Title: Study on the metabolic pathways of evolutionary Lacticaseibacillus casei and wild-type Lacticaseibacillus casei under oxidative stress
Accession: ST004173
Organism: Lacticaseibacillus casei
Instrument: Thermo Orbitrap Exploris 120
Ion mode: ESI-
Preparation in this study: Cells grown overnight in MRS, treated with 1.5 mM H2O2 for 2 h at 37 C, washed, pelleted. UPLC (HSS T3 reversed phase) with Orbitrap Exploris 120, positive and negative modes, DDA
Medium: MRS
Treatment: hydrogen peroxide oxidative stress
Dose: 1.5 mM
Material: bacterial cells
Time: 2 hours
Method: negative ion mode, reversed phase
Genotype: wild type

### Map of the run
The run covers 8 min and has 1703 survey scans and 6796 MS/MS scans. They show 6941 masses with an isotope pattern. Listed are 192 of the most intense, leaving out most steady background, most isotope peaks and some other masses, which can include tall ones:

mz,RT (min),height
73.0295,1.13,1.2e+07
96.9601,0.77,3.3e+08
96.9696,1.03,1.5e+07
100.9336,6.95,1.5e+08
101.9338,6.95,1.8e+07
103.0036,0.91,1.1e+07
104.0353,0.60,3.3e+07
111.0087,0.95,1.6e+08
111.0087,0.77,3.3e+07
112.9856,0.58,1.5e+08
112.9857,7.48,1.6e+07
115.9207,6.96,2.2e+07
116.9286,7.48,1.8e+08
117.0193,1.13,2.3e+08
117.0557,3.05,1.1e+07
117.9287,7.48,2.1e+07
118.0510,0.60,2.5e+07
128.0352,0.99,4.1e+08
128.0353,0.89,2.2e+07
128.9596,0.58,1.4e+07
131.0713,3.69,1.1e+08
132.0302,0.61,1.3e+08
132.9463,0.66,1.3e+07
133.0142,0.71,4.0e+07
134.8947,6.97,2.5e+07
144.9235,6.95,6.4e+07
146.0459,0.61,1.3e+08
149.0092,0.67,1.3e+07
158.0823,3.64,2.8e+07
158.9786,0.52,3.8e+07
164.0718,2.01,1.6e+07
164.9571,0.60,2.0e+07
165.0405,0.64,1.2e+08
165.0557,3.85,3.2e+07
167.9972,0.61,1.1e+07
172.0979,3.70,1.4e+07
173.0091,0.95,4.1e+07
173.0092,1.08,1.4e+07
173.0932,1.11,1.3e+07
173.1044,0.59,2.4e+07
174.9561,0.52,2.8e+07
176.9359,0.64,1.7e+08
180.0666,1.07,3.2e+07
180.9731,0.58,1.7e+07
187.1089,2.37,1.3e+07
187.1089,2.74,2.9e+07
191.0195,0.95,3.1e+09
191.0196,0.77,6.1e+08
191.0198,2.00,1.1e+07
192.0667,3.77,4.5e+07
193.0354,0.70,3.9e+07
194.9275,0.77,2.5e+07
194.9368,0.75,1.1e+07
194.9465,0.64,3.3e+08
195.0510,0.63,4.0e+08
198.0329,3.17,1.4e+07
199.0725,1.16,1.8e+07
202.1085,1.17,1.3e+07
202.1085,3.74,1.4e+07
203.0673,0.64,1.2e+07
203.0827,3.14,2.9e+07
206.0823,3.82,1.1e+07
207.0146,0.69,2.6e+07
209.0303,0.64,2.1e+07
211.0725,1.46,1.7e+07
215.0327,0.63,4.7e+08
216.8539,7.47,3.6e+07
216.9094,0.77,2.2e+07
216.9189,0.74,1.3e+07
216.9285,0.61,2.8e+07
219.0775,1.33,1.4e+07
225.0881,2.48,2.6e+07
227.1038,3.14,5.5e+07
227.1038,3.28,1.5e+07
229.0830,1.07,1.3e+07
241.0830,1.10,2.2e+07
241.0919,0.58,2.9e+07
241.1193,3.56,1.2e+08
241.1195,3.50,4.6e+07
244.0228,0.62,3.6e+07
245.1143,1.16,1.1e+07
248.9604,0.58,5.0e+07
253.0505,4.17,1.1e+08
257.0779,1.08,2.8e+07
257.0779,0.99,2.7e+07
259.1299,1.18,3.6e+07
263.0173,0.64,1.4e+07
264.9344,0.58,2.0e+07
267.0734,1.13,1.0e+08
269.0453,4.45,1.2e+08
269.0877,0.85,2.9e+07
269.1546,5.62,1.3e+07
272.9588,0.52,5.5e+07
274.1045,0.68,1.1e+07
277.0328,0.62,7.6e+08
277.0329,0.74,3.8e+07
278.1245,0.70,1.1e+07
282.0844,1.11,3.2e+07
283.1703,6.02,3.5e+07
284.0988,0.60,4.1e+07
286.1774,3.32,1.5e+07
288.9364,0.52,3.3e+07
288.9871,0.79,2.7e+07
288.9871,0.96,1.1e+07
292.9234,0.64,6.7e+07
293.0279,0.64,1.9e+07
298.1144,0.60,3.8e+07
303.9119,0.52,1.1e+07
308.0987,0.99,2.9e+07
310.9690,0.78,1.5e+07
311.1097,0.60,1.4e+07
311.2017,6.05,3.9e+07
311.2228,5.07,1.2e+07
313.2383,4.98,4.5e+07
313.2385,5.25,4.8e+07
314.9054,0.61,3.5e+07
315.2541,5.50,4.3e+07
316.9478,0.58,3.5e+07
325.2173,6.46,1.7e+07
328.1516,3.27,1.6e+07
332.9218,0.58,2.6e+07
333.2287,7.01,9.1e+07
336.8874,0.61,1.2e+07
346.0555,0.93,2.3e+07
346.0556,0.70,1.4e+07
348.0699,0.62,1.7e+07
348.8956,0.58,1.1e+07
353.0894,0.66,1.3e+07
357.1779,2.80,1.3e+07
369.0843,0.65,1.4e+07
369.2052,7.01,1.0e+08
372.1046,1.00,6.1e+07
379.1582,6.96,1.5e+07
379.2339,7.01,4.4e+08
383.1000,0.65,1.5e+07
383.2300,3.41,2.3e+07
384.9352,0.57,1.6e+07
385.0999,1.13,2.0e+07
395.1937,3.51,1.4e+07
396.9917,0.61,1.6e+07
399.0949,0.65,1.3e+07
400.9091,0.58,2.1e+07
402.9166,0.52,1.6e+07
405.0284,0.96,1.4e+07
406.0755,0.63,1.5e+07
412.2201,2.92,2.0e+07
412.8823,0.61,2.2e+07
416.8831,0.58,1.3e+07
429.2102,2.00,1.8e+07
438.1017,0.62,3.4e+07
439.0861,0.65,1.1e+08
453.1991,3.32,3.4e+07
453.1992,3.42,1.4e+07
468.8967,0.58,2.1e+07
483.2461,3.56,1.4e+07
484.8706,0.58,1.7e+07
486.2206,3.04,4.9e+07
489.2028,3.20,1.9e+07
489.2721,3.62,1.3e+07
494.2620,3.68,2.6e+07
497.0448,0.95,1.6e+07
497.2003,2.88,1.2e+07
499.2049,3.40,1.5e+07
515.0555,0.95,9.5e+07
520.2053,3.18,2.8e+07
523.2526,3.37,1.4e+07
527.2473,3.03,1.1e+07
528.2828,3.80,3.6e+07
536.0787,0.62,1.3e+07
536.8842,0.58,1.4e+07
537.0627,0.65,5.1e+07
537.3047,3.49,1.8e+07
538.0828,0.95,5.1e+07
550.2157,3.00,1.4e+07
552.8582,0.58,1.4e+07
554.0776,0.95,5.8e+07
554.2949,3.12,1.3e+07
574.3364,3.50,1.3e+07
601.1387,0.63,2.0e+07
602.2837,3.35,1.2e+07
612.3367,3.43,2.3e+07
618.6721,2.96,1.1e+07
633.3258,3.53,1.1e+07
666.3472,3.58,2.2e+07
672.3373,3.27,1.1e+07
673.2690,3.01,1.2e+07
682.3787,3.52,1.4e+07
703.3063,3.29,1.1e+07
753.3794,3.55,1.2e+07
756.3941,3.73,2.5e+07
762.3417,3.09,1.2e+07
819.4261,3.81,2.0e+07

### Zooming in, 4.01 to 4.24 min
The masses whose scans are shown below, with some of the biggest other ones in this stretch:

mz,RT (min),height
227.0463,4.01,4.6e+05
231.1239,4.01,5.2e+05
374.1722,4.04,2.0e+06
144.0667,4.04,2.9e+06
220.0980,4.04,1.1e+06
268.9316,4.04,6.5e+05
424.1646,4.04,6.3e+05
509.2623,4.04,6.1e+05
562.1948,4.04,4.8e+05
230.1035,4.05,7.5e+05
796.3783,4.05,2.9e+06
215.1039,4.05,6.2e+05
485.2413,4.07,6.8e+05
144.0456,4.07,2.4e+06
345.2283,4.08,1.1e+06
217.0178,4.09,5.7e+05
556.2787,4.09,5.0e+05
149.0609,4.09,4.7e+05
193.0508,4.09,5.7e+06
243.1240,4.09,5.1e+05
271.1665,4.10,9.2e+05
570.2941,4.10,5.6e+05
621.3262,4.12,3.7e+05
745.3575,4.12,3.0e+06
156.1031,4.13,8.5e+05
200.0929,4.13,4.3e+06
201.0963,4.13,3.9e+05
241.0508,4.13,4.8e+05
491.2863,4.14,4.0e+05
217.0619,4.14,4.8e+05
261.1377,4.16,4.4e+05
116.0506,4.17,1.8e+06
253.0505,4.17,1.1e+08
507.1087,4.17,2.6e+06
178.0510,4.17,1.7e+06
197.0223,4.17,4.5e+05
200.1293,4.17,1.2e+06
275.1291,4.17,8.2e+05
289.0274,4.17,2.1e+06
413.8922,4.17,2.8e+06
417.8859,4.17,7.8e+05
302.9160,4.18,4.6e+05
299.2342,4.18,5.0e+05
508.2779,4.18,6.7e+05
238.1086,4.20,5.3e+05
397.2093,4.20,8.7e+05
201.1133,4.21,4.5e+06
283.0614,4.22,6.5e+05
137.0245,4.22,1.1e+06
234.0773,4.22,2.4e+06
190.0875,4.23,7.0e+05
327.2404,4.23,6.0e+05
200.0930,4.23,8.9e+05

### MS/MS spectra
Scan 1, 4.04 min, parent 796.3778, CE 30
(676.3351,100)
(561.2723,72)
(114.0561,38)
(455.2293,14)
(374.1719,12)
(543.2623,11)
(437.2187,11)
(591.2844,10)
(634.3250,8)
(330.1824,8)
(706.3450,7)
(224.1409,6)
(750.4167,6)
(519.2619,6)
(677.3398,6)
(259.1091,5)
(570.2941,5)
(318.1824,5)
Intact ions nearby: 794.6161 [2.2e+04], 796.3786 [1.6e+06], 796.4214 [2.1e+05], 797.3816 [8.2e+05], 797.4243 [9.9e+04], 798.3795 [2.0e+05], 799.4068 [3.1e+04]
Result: C40H54N5O12-; most likely C40H55N5O12 as [M-H]-. No structure assigned. Confidence 0.75.
Annotated peaks: 114.0561 C5H8NO2- | 224.1409 C11H18N3O2- | 259.1091 C14H15N2O3- | 318.1824 C17H24N3O3- | 330.1824 C18H24N3O3- | 374.1719 C19H24N3O5- | 519.2619 C29H35N4O5- | 543.2623 C31H35N4O5- | 561.2723 C31H37N4O6- | 570.2941 C29H40N5O7- | 634.3250 C34H44N5O7- | 706.3450 C37H48N5O9-

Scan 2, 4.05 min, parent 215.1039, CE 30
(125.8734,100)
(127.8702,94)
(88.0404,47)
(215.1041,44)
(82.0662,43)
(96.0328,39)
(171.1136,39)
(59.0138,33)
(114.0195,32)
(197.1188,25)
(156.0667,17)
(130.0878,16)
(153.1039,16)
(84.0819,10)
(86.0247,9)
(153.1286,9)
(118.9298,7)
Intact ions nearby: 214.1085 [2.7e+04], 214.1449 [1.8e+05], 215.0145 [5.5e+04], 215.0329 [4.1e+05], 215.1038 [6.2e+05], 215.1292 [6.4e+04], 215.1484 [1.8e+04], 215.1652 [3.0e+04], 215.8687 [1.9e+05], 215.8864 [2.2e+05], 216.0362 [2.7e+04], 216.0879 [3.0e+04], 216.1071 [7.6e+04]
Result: C9H15N2O4-; most likely C9H16N2O4 as [M-H]-. No structure assigned. Confidence 0.74. Likely class: Carboxylic acids and derivatives. The spectrum may be mixed.
Structure candidates for C9H16N2O4 [M-H]-, most likely first: 15% CC(C)CC(=NO)C(=O)NC(C)C(=O)O (in silico) | 85% not listed
Annotated peaks: 59.0138 C2H3O2- | 82.0662 C5H8N- | 84.0819 C5H10N- | 86.0247 C3H4NO2- | 88.0404 C3H6NO2- | 96.0328 C4H4N2O-• | 114.0195 C4H4NO3- | 130.0878 C6H12NO2- | 153.1039 C8H13N2O- | 156.0667 C7H10NO3- | 171.1136 C8H15N2O2- | 215.1041 C9H15N2O4- (precursor)

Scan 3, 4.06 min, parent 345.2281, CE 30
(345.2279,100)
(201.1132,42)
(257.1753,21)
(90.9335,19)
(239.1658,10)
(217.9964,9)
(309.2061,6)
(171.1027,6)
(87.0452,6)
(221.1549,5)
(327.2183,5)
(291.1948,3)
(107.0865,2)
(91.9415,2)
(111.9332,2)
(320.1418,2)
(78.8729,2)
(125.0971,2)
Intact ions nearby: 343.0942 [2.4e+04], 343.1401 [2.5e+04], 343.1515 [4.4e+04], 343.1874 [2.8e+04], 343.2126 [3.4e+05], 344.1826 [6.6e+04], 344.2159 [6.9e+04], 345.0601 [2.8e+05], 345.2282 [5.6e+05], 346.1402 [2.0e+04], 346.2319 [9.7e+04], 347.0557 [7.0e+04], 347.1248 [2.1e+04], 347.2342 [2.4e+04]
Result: Tentatively the lipid FA 18:1;O4 (C18H34O6, [M-H]-). Confidence 0.63.
Annotated peaks: 87.0452 C4H7O2- | 107.0865 C8H11- | 125.0971 C8H13O- | 171.1027 C9H15O3- | 201.1132 C10H17O4- | 239.1658 C14H23O3- | 257.1753 C14H25O4- | 309.2061 C18H29O4- | 327.2183 C18H31O5- | 345.2279 C18H33O6- (precursor)

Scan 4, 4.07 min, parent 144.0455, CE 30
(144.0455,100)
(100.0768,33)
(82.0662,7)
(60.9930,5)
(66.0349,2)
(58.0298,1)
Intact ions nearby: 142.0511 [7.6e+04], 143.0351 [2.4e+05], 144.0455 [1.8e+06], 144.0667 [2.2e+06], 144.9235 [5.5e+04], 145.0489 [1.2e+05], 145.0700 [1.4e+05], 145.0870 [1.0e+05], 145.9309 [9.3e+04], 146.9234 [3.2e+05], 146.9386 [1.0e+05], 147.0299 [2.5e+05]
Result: Ion formula probably C9H6NO-. The spectrum may be mixed.

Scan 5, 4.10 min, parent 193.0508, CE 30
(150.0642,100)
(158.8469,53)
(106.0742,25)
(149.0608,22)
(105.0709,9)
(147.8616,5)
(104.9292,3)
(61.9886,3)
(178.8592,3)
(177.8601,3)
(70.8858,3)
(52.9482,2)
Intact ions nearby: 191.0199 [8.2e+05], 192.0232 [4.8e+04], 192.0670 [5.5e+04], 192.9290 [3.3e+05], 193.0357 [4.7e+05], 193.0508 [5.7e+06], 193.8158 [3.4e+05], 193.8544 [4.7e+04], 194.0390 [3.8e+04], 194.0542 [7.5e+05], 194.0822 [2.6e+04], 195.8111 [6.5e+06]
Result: C10H9O4-; most likely C10H10O4 as [M-H]-. No structure assigned. Much of the strong signal is not assigned to this ion.

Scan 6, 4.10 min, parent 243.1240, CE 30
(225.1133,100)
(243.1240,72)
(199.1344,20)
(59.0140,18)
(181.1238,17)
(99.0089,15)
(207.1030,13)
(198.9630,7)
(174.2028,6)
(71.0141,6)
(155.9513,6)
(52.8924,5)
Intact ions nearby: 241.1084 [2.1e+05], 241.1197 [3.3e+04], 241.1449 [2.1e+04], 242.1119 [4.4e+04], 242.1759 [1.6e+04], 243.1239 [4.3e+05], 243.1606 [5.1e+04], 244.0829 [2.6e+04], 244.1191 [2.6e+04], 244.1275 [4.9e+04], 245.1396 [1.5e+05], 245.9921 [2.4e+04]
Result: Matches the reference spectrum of 4-Oxododecanedioic acid. Formula C12H20O5, ion [M-H]-, structure O=C(O)CCCCCCCC(=O)CCC(=O)O. Shorthand FA 12:2;O3. Stereochemistry is not determined. Class: Organic acids and derivatives / Keto acids and derivatives.
Annotated peaks: 99.0089 C4H3O3- from *C(=O)CCC(=O)O | 181.1238 C11H17O2- | 199.1344 C11H19O3- | 207.1030 C12H15O3- | 225.1133 C12H17O4- | 243.1240 C12H19O5- (precursor)

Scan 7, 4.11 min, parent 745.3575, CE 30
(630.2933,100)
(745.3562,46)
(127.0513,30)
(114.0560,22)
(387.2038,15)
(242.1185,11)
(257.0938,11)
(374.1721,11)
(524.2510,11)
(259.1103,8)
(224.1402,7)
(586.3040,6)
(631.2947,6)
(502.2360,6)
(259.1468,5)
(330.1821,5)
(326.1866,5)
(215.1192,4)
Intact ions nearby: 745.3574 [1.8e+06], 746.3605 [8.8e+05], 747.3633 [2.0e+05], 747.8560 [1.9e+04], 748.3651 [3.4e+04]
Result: Ion formula probably C39H49N6O9-. Confidence 0.82.
Annotated peaks: 114.0560 C5H8NO2- | 127.0513 C5H7N2O2- | 224.1402 C11H18N3O2- | 242.1185 C15H16NO2- | 257.0938 C14H13N2O3- | 326.1866 C19H24N3O2- | 330.1821 C18H24N3O3- | 374.1721 C19H24N3O5- | 387.2038 C20H27N4O4- | 524.2510 C27H34N5O6- | 586.3040 C33H40N5O5- | 630.2933 C34H40N5O7- | 745.3562 C39H49N6O9- (precursor)

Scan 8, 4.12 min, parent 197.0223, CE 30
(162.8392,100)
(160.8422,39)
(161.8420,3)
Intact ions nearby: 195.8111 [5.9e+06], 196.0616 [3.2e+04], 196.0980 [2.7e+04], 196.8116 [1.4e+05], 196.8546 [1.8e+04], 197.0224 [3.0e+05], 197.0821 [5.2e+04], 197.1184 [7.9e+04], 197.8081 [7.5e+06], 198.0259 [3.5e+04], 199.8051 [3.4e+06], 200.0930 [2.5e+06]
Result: Reads as inorganic or metal-containing ion. Confidence 0.80. The spectrum may be mixed.

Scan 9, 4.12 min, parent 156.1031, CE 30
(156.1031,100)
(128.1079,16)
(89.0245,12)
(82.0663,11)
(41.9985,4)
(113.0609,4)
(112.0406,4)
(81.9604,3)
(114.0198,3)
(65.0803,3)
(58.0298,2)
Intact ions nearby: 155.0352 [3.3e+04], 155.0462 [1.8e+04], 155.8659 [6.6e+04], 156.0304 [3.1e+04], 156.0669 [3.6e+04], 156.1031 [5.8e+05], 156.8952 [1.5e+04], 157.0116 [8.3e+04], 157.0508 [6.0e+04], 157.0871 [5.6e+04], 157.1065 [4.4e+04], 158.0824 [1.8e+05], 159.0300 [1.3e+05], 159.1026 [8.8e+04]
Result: The ion is C8H14NO2-. Confidence 1.00.
Annotated peaks: 41.9985 CNO- | 58.0298 C2H4NO- | 82.0663 C5H8N- | 112.0406 C5H6NO2- | 113.0609 C6H9O2- | 128.1079 C7H14NO- | 156.1031 C8H14NO2- (precursor)

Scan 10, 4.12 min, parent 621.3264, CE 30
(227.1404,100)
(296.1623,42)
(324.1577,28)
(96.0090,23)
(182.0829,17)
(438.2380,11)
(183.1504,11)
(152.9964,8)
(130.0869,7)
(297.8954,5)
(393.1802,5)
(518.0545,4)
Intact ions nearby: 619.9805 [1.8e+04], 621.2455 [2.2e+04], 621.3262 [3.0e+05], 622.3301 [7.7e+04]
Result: Low-mass fragments fit 130.0869 C6H12NO2-, 96.0090 C4H2NO2-.

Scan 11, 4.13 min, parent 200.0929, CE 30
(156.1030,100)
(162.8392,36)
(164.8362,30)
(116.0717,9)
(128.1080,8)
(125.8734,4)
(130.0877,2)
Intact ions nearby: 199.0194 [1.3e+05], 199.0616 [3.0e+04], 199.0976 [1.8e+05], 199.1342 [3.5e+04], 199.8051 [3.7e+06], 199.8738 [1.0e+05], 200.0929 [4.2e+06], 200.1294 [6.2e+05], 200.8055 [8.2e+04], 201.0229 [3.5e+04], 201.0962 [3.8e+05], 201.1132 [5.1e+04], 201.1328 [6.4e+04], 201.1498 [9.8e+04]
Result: C9H14NO4-; most likely C9H15NO4 as [M-H]-. No structure assigned. Confidence 0.98.
Annotated peaks: 116.0717 C5H10NO2- | 128.1080 C7H14NO- | 156.1030 C8H14NO2-

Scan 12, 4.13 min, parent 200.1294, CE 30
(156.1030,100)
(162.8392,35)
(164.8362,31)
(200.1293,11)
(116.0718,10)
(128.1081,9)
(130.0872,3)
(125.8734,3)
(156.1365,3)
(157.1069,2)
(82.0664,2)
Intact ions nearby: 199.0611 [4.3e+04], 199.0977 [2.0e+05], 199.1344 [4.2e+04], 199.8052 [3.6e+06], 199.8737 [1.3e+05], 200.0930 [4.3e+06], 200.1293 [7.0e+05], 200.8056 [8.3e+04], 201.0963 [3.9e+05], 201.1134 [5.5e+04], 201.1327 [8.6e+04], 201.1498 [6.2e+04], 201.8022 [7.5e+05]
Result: C10H18NO3-; most likely C10H19NO3 as [M-H]-. No structure assigned. Confidence 0.92. Likely class: Carboxylic acids and derivatives.
Annotated peaks: 116.0718 C5H10NO2- | 128.1081 C7H14NO- | 156.1030 C8H14NO2- | 200.1293 C10H18NO3- (precursor)

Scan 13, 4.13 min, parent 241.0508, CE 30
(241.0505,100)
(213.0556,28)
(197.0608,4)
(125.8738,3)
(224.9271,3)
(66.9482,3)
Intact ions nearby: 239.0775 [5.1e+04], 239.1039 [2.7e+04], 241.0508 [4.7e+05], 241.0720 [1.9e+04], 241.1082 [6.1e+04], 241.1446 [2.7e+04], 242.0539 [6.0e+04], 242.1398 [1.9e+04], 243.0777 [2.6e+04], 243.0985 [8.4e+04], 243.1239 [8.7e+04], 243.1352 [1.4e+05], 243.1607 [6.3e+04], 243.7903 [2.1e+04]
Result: C14H9O4-; most likely C14H10O4 as [M-H]-. No structure assigned. Confidence 0.91.
Structure candidates for C14H10O4 [M-H]-, most likely first: 10% O=C1CCC(=O)c2c1c(O)c1ccccc1c2O | 90% not listed
Annotated peaks: 197.0608 C13H9O2- | 213.0556 C13H9O3- | 241.0505 C14H9O4- (precursor)

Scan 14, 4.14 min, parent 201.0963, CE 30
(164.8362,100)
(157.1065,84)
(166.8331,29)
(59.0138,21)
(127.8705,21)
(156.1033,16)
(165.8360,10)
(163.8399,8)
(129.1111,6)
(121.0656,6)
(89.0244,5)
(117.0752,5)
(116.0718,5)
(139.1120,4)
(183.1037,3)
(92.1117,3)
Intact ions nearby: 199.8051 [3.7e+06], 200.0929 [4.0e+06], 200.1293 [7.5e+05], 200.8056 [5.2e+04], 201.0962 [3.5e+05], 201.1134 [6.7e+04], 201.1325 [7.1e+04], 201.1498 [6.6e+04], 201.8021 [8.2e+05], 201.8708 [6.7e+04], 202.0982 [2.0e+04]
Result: The ion is C9H14NO4-. The selected precursor is its M+1 isotope peak. The spectrum may be mixed.

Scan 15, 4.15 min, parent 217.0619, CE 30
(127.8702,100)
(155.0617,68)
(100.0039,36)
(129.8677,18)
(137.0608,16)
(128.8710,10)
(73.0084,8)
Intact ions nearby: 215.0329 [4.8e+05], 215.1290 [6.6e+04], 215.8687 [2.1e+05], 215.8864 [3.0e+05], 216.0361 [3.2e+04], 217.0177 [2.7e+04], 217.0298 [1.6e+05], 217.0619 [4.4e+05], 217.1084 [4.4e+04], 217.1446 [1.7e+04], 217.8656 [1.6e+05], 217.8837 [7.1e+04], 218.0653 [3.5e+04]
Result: C11H9N2O3-; most likely C11H10N2O3 as [M-H]-. No structure assigned.

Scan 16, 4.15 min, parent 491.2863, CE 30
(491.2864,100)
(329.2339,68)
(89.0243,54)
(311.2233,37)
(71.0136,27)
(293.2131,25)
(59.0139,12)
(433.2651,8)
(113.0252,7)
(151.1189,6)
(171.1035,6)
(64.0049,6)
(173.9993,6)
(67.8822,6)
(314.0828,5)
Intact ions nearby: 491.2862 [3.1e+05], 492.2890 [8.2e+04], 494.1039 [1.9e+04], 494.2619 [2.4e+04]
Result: C24H43O10-; most likely C24H44O10 as [M-H]-. No structure assigned. Confidence 0.98. Likely class: Fatty Acyls.
Annotated peaks: 59.0139 C2H3O2- | 71.0136 C3H3O2- | 89.0243 C3H5O3- | 113.0252 C5H5O3- | 171.1035 C9H15O3- | 293.2131 C18H29O3- | 311.2233 C18H31O4- | 329.2339 C18H33O5- | 491.2864 C24H43O10- (precursor)

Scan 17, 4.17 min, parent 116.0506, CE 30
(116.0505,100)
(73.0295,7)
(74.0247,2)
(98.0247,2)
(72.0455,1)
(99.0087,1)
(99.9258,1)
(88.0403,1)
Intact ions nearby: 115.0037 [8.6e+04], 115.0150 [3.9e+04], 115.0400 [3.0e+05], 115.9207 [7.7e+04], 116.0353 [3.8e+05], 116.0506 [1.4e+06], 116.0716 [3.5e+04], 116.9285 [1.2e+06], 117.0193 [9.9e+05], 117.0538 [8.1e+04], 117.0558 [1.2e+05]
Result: Ion formula probably C8H6N-.

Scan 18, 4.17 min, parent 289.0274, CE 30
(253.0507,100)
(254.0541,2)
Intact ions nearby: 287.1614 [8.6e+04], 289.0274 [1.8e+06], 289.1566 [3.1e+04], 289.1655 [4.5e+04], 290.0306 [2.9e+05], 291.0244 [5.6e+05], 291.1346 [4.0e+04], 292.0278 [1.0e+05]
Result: C15H10ClO4-; most likely C15H10O4 as [M+Cl]-. No structure assigned. Confidence 0.92.
Structure candidates for C15H10O4 [M+Cl]-, most likely first: 13% Chrysin, O=c1cc(-c2ccccc2)oc2cc(O)cc(O)c12 | 87% not listed
Annotated peaks: 253.0507 C15H9O4-

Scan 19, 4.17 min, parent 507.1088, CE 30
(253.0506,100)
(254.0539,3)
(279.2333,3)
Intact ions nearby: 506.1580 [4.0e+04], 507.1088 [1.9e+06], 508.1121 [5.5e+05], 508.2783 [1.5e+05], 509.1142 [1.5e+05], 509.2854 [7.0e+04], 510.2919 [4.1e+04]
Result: Appears at about the same time as scan 18, and the two masses fit one molecule, C15H10O4, as [M+Cl]- there and [2M-H]- here. The ion is then C30H19O8-.
Annotated peaks: 253.0506 C15H9O4-

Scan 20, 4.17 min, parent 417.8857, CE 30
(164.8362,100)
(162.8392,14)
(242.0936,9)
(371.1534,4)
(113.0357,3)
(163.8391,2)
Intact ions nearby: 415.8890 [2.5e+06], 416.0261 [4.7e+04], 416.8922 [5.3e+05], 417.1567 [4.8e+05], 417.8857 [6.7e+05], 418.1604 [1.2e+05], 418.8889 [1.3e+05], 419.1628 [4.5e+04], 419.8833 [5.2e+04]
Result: Reads as inorganic or metal-containing ion. Confidence 0.80.

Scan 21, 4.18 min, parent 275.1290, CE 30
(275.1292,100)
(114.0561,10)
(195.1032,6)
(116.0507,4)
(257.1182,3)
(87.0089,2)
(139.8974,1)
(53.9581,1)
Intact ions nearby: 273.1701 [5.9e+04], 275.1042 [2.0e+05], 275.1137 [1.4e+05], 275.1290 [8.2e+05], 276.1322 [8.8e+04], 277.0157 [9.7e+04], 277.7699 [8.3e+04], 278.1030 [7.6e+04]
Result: The ion is C16H19O4-. A better scan would help confirm this.

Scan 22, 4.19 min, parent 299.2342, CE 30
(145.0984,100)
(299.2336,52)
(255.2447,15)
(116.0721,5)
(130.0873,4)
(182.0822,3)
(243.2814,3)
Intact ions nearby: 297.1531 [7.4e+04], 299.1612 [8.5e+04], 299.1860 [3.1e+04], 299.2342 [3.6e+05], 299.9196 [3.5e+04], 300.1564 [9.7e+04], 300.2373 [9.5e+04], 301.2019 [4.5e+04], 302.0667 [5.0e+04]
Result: Tentatively Lys-C10:0, CCCCCCCCCC(=O)NC(CCCCN)C(=O)O (C16H32N2O3, [M-H]-). Confidence 0.63. Likely class: Carboxylic acids and derivatives.
Structure candidates for C16H32N2O3 [M-H]-, most likely first: 63% Lys-C10:0, CCCCCCCCCC(=O)NC(CCCCN)C(=O)O | 4% C10:0 N-Acyl Lysine, CCCCCCCCCC(=O)NCCCCC(N)C(=O)O | 33% not listed
Annotated peaks: 116.0721 C5H10NO2- | 145.0984 C6H13N2O2- | 255.2447 C15H31N2O- | 299.2336 C16H31N2O3- (precursor)

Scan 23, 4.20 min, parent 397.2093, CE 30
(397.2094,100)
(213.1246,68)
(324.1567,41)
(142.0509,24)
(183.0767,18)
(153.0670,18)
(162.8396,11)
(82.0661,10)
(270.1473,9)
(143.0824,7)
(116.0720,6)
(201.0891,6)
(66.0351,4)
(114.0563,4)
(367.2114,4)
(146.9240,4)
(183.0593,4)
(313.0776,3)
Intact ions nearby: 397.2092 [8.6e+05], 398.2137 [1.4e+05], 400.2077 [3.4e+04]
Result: The ion is C18H29N4O6-. Confidence 0.98.
Annotated peaks: 66.0351 C4H4N- | 82.0661 C5H8N- | 114.0563 C5H8NO2- | 116.0720 C5H10NO2- | 142.0509 C6H8NO3- | 143.0824 C6H11N2O2- | 153.0670 C7H9N2O2- | 183.0767 C8H11N2O3- | 201.0891 C8H13N2O4- | 213.1246 C10H17N2O3- | 270.1473 C14H22O5-• | 324.1567 C15H22N3O5- | 397.2094 C18H29N4O6- (precursor)

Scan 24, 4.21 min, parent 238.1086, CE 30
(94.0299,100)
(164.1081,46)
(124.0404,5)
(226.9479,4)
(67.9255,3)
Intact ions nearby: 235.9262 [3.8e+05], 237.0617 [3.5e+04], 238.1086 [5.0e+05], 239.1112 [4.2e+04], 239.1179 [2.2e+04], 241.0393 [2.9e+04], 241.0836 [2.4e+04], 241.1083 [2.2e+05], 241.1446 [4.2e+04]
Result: C12H16NO4-; most likely C12H17NO4 as [M-H]-. No structure assigned. Confidence 0.99.
Structure candidates for C12H17NO4 [M-H]-, most likely first: 17% 1-(5-carboxypentyl)pyrraline, O=Cc1ccc(CO)n1CCCCCC(=O)O | 6% 2-[2-formyl-5-(hydroxymethyl)pyrrol-1-yl]hexanoic acid, CCCCC(C(=O)O)n1c(C=O)ccc1CO | 5% CC(C)CC(C(=O)O)n1c(C=O)ccc1CO (in silico) | 72% not listed
Annotated peaks: 94.0299 C5H4NO- | 124.0404 C6H6NO2- | 164.1081 C10H14NO-

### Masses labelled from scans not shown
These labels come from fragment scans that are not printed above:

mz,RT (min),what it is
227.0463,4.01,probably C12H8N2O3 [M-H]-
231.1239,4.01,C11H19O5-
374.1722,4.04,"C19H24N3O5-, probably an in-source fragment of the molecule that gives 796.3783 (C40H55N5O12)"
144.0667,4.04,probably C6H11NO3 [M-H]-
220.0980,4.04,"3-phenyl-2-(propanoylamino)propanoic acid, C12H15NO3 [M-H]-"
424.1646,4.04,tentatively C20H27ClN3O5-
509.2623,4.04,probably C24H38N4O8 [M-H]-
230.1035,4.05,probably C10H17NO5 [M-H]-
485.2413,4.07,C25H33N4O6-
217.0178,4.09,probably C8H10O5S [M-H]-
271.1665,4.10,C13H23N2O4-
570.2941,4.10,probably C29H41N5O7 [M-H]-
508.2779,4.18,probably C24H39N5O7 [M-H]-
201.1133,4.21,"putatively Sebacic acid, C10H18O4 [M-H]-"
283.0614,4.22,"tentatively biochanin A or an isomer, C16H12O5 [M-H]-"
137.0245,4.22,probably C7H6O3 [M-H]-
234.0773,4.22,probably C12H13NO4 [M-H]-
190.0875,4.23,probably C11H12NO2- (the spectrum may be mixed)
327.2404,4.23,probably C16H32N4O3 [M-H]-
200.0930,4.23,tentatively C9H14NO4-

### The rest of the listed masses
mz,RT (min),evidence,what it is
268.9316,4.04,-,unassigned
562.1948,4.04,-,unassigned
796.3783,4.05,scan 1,probably C40H55N5O12 [M-H]-
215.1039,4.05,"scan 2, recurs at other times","probably C9H16N2O4 [M-H]- (the spectrum may be mixed) (perhaps background, or a peak's tail)"
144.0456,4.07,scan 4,tentatively C9H6NO- (the spectrum may be mixed)
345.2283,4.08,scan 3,"tentatively FA 18:1;O4, C18H34O6 [M-H]-"
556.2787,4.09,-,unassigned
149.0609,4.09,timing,probably an in-source fragment of the molecule that gives 193.0508 (C10H10O4)
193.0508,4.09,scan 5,probably C10H10O4 [M-H]- (the spectrum may be mixed)
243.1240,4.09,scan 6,"putatively 4-Oxododecanedioic acid, C12H20O5 [M-H]-"
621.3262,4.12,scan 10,unassigned
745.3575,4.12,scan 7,tentatively C39H49N6O9-
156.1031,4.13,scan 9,C8H14NO2-
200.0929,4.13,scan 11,probably C9H15NO4 [M-H]-
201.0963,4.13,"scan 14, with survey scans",probably an isotope peak of 200.0929
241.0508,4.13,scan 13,probably C14H10O4 [M-H]-
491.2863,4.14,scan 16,probably C24H44O10 [M-H]-
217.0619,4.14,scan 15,probably C11H10N2O3 [M-H]-
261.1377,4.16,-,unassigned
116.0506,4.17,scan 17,tentatively C8H6N-
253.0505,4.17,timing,probably [M-H]- of the molecule that gives 289.0274 (C15H10O4)
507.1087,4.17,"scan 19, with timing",probably [2M-H]- of the molecule that gives 289.0274 (C15H10O4)
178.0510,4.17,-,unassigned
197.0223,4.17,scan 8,probably an inorganic or metal-containing ion
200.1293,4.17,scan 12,probably C10H19NO3 [M-H]-
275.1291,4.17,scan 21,probably C16H19O4-
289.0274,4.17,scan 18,probably C15H10O4 [M+Cl]-
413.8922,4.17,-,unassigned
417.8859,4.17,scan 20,probably an inorganic or metal-containing ion
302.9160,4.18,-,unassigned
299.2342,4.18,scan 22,"tentatively Lys-C10:0, C16H32N2O3 [M-H]-"
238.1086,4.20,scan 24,probably C12H17NO4 [M-H]-
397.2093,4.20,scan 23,C18H29N4O6-

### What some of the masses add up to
- At 4.05 min, 2 masses probably come from one molecule, C40H55N5O12: 796.3783 [M-H]- and 374.1722 fragment.
- At 4.09 min, 2 masses probably come from one molecule, C10H10O4: 193.0508 [M-H]- and 149.0609 fragment.
- At 4.17 min, 3 masses probably come from one molecule, C15H10O4: 289.0274 [M+Cl]-, 253.0505 [M-H]- and 507.1087 [2M-H]-.